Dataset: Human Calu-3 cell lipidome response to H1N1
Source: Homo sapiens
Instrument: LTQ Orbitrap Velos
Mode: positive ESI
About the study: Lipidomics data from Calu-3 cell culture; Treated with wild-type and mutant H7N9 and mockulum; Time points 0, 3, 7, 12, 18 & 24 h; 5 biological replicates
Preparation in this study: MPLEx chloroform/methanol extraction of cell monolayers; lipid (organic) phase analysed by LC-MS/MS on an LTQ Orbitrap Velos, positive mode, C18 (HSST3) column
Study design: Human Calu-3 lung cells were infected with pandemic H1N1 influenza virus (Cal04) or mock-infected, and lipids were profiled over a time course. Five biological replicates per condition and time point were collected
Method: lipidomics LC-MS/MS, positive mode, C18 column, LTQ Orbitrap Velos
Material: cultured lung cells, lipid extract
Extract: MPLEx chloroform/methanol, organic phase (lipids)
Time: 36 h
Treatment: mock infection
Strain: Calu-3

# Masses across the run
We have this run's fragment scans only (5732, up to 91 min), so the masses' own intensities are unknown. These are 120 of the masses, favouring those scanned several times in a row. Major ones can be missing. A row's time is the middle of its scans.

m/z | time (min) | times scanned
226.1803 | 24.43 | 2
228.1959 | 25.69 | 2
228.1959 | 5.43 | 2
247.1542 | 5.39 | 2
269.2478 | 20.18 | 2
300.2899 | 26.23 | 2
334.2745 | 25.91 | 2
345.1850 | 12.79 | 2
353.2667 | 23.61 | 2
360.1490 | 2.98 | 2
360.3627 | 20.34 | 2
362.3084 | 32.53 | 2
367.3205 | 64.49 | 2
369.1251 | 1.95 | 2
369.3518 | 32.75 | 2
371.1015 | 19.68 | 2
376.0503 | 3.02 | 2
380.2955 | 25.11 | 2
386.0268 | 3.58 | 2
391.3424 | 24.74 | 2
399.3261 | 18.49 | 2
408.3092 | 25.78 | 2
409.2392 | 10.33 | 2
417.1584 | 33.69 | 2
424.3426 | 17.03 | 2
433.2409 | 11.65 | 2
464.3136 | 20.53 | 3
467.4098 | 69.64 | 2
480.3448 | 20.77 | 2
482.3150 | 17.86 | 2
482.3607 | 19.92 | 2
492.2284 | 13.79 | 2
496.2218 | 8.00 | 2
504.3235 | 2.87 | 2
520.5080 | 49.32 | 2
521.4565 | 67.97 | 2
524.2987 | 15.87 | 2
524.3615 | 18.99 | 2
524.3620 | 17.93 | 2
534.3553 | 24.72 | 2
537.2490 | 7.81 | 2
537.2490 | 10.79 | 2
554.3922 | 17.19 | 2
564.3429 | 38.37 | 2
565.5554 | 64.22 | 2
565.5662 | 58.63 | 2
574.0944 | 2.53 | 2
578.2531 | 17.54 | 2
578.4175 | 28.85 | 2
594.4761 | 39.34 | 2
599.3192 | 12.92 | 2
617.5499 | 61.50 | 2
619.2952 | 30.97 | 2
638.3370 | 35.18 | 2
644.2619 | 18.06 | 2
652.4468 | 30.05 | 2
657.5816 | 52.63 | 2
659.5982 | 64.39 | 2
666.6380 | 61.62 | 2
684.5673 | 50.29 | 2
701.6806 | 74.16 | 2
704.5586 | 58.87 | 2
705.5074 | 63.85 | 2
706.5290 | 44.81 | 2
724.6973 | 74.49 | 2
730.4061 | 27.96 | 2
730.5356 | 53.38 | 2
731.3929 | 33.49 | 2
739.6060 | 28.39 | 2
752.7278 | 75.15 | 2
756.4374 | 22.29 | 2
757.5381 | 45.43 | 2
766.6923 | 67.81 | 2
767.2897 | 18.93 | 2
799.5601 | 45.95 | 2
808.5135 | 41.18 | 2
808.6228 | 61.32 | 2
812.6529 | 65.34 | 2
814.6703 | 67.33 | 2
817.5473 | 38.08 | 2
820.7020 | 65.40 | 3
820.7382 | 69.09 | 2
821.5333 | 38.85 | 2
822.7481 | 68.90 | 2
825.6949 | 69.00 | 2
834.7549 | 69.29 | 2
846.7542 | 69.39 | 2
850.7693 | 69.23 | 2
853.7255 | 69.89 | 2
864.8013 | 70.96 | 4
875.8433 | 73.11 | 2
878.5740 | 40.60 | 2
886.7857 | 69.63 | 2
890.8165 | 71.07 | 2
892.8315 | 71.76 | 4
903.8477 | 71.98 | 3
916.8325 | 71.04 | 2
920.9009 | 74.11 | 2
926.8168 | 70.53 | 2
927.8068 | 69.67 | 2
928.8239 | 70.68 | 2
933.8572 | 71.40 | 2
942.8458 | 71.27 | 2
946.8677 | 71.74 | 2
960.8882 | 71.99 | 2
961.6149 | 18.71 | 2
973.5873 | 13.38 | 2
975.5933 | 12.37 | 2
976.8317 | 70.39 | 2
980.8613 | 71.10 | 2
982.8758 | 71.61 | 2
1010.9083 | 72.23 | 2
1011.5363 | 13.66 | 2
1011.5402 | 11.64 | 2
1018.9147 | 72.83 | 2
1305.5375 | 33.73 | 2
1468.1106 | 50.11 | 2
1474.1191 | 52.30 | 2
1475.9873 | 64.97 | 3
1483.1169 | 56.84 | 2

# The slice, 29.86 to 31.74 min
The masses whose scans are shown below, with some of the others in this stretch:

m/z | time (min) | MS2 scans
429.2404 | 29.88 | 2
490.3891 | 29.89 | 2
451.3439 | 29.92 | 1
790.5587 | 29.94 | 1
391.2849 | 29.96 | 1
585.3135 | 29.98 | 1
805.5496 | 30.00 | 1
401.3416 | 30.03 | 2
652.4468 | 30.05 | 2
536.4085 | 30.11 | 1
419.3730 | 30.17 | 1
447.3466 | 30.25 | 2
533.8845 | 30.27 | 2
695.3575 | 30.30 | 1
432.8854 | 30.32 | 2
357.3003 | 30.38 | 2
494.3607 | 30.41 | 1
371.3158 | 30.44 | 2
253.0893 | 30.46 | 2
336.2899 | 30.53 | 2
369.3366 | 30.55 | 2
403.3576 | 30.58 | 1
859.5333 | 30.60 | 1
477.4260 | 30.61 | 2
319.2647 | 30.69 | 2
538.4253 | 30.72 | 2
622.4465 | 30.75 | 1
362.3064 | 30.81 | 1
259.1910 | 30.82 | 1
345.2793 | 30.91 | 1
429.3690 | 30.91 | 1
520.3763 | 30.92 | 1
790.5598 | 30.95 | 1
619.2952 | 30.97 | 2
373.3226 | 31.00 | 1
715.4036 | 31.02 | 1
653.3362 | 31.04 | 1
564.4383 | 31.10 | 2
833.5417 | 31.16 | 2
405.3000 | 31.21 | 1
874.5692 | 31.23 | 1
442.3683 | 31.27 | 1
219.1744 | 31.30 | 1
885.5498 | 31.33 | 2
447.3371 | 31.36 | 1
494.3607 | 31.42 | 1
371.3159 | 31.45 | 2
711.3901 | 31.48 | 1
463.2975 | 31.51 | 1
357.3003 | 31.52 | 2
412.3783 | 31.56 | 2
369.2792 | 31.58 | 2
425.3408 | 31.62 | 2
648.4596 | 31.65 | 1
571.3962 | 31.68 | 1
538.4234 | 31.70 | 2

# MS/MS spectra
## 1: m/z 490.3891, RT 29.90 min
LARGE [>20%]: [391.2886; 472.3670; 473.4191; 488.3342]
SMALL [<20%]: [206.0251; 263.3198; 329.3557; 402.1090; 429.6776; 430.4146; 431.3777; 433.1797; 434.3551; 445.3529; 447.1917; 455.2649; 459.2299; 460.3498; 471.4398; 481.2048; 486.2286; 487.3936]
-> Ion formula probably C30H52NO4+.

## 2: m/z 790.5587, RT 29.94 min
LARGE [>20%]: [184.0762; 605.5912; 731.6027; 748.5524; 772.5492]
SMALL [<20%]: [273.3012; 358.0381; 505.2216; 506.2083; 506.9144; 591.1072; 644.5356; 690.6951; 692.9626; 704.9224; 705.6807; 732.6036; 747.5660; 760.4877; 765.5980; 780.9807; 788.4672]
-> Ion formula probably C42H81NO10P+.

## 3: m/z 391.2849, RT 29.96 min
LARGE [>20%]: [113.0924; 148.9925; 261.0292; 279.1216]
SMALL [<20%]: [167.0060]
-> Ion formula probably C24H39O4+. Much of the strong signal is not assigned to this ion.

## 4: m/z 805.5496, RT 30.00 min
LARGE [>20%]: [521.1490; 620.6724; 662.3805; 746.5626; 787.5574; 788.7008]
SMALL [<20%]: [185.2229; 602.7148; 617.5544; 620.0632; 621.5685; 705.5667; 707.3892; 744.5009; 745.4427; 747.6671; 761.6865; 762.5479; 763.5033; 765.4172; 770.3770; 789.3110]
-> Ion formula probably C45H78N2O8P+. A better scan would help confirm this.

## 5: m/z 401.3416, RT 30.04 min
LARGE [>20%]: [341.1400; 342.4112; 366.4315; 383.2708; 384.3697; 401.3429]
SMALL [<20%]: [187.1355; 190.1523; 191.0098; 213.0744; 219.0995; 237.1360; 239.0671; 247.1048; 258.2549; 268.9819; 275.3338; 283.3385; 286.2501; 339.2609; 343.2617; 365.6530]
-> The ion is C27H45O2+. A better scan would help confirm this. Much of the strong signal is not assigned to this ion.

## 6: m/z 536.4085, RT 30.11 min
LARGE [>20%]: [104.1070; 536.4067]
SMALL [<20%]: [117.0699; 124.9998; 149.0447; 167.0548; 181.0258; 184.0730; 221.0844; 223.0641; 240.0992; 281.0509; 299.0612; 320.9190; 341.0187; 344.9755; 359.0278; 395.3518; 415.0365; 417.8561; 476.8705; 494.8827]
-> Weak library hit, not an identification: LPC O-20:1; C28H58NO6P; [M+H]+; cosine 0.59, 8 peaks. Low-mass fragments fit 117.0699 C9H9+, 104.1070 C5H14NO+.

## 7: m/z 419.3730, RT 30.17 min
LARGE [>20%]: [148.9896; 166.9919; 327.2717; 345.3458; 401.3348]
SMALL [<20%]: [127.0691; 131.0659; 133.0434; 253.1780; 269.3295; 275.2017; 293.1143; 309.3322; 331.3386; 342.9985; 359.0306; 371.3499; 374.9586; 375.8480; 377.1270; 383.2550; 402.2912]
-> The ion is C24H51O5+. A better scan would help confirm this. Much of the strong signal is not assigned to this ion.

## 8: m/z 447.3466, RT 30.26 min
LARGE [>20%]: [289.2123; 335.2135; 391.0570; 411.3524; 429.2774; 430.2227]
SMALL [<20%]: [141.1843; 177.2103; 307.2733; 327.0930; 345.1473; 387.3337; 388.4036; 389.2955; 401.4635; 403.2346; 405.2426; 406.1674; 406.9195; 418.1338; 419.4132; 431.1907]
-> The ion is C28H47O4+. A better scan would help confirm this. Much of the strong signal is not assigned to this ion.

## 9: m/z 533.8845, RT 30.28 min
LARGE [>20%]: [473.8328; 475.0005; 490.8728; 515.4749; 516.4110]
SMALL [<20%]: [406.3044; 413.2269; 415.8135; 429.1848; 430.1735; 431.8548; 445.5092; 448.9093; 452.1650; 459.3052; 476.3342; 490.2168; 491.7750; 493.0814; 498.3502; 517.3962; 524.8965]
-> Reads as inorganic or metal-containing ion. A better scan would help confirm this. Confidence 0.78.

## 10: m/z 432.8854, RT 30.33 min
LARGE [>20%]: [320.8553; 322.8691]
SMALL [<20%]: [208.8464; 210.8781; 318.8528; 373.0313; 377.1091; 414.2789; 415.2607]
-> Reads as inorganic or metal-containing ion. Confidence 0.80.

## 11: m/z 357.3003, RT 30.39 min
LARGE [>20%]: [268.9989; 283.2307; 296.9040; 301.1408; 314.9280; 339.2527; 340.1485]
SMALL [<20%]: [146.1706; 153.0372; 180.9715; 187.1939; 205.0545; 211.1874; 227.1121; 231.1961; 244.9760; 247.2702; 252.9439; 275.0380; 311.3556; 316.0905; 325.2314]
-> Ion formula probably C21H41O4+. A better scan would help confirm this.

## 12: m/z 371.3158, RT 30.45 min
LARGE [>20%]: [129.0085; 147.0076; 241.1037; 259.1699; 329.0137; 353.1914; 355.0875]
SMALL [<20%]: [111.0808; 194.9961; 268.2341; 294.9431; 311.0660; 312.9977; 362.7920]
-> The ion is C22H43O4+. A better scan would help confirm this. Much of the strong signal is not assigned to this ion.

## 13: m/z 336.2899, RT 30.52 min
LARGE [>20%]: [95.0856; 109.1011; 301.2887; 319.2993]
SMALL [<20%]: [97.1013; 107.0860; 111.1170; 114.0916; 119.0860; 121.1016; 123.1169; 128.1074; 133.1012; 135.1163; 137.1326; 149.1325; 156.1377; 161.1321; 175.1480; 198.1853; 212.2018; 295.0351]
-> The ion is C21H38NO2+.

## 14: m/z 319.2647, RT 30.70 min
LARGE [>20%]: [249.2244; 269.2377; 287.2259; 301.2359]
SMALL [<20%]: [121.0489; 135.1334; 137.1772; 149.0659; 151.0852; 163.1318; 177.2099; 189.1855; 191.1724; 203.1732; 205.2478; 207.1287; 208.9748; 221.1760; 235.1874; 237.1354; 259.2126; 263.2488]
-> The ion is C21H35O2+. A better scan would help confirm this. Much of the strong signal is not assigned to this ion.

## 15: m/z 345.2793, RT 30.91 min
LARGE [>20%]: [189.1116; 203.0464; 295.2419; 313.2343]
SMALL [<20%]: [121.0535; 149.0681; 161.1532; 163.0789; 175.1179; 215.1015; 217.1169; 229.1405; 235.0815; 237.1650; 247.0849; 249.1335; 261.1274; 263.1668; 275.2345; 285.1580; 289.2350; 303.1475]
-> Ion formula probably C23H37O2+. Much of the strong signal is not assigned to this ion.

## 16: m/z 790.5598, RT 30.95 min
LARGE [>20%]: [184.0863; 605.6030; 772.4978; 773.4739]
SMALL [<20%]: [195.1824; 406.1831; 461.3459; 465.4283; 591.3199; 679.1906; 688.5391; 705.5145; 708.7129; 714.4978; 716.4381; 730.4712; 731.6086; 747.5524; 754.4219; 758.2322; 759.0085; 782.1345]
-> Ion formula probably C42H81NO10P+.

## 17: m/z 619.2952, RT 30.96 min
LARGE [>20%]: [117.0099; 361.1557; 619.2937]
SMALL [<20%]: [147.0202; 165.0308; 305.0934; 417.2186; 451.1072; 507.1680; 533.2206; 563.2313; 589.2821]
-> Ion formula probably C33H49O7P2+. Another ion of the same compound would help confirm this. Confidence 0.52.
Annotated peaks:
  147.0202 C5H8O3P+
  305.0934 C16H18O4P+
  361.1557 C20H26O4P+
  417.2186 C24H34O4P+
  451.1072 C21H25O7P2+
  507.1680 C25H33O7P2+
  533.2206 C28H39O6P2+ loss of C5H10O
  563.2313 C29H41O7P2+ loss of C4H8
  589.2821 C32H47O6P2+ loss of CH2O
  619.2937 C33H49O7P2+ (precursor)

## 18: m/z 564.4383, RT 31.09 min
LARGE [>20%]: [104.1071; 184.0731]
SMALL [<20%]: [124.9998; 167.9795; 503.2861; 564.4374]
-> Probably LPC O-22:1, C30H62NO6P, as [M+H]+. Confidence 0.80.
Annotated peaks:
  104.1071 C5H14NO+
  124.9998 C2H6O4P+
  184.0731 C5H15NO4P+
  564.4374 C30H63NO6P+ (precursor)

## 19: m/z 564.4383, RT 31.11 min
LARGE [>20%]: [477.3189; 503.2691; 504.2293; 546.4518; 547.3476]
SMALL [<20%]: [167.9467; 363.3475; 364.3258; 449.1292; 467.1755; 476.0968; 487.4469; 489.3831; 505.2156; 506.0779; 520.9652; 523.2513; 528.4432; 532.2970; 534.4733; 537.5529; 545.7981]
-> The ion is C30H63NO6P+. A better scan would help confirm this. Much of the strong signal is not assigned to this ion.

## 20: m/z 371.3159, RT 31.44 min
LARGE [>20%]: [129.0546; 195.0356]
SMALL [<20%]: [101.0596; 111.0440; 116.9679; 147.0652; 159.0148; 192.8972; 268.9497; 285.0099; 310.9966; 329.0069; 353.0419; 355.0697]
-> The ion is C22H43O4+. Much of the strong signal is not assigned to this ion.

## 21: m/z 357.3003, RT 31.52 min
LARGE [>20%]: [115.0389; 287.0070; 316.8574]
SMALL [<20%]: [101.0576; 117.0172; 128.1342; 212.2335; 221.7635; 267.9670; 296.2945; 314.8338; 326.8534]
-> Ion formula probably C21H41O4+. Confidence 0.62.
Annotated peaks:
  115.0389 C5H7O3+

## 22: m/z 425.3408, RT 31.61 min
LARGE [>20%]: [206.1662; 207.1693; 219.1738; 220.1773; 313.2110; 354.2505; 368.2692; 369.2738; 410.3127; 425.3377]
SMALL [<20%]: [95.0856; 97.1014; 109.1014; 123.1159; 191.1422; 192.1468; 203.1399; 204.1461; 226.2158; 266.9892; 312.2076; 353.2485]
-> Low-mass fragments fit 109.1014 C8H13+, 95.0856 C7H11+.

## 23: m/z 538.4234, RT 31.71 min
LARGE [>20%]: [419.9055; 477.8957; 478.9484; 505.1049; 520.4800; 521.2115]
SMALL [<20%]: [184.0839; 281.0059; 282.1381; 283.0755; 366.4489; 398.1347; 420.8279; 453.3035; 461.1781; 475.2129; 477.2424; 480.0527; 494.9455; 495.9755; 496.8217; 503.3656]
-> The ion is C28H61NO6P+. A better scan would help confirm this.

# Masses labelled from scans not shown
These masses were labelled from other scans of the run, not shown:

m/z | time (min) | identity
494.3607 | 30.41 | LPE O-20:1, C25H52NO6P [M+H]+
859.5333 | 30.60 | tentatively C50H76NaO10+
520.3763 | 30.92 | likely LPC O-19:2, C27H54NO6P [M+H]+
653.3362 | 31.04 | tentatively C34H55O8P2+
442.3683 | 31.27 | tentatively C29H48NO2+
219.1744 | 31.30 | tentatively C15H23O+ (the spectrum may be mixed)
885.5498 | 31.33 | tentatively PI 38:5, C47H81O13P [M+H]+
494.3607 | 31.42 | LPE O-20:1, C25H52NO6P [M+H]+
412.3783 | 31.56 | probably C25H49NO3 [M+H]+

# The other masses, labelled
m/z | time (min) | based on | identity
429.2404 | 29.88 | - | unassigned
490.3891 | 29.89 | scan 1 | tentatively C30H52NO4+
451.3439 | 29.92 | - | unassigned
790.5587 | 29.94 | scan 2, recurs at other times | tentatively C42H81NO10P+ (perhaps background, or a peak's tail)
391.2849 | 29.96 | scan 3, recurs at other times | tentatively C24H39O4+ (the spectrum may be mixed) (perhaps background, or a peak's tail)
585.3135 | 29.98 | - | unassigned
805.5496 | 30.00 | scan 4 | tentatively C45H78N2O8P+
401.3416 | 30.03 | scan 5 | probably C27H45O2+ (the spectrum may be mixed)
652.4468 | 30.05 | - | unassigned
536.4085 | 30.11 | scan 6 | unassigned
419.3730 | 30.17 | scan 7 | probably C24H51O5+ (the spectrum may be mixed)
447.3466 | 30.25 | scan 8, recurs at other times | probably C28H47O4+ (the spectrum may be mixed) (perhaps background, or a peak's tail)
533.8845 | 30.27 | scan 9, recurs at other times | probably an inorganic or metal-containing ion (perhaps background, or a peak's tail)
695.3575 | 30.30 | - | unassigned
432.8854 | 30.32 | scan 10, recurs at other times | probably an inorganic or metal-containing ion (perhaps background, or a peak's tail)
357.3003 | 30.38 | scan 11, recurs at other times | tentatively C21H41O4+ (perhaps background, or a peak's tail)
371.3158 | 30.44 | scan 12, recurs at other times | probably C22H43O4+ (the spectrum may be mixed) (perhaps background, or a peak's tail)
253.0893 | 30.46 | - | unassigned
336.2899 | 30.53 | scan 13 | probably C21H38NO2+
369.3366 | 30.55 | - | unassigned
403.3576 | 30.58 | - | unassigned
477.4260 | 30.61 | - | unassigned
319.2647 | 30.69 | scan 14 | probably C21H35O2+ (the spectrum may be mixed)
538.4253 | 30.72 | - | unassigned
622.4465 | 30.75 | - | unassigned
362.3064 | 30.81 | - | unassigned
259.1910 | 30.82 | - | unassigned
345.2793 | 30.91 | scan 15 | tentatively C23H37O2+ (the spectrum may be mixed)
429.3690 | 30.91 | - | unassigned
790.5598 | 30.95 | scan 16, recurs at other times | tentatively C42H81NO10P+ (perhaps background, or a peak's tail)
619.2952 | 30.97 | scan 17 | tentatively C33H49O7P2+
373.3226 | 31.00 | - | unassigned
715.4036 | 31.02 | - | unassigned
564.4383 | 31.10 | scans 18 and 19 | likely LPC O-22:1, C30H62NO6P [M+H]+
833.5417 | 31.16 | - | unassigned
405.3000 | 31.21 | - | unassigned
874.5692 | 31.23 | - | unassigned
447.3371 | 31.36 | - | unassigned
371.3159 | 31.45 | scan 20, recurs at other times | probably C22H43O4+ (the spectrum may be mixed) (perhaps background, or a peak's tail)
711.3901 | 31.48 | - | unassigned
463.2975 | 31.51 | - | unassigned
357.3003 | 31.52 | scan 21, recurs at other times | tentatively C21H41O4+ (perhaps background, or a peak's tail)
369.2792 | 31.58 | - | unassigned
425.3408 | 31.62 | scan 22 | unassigned
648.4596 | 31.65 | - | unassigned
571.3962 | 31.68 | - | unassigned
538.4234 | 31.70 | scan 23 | probably C28H61NO6P+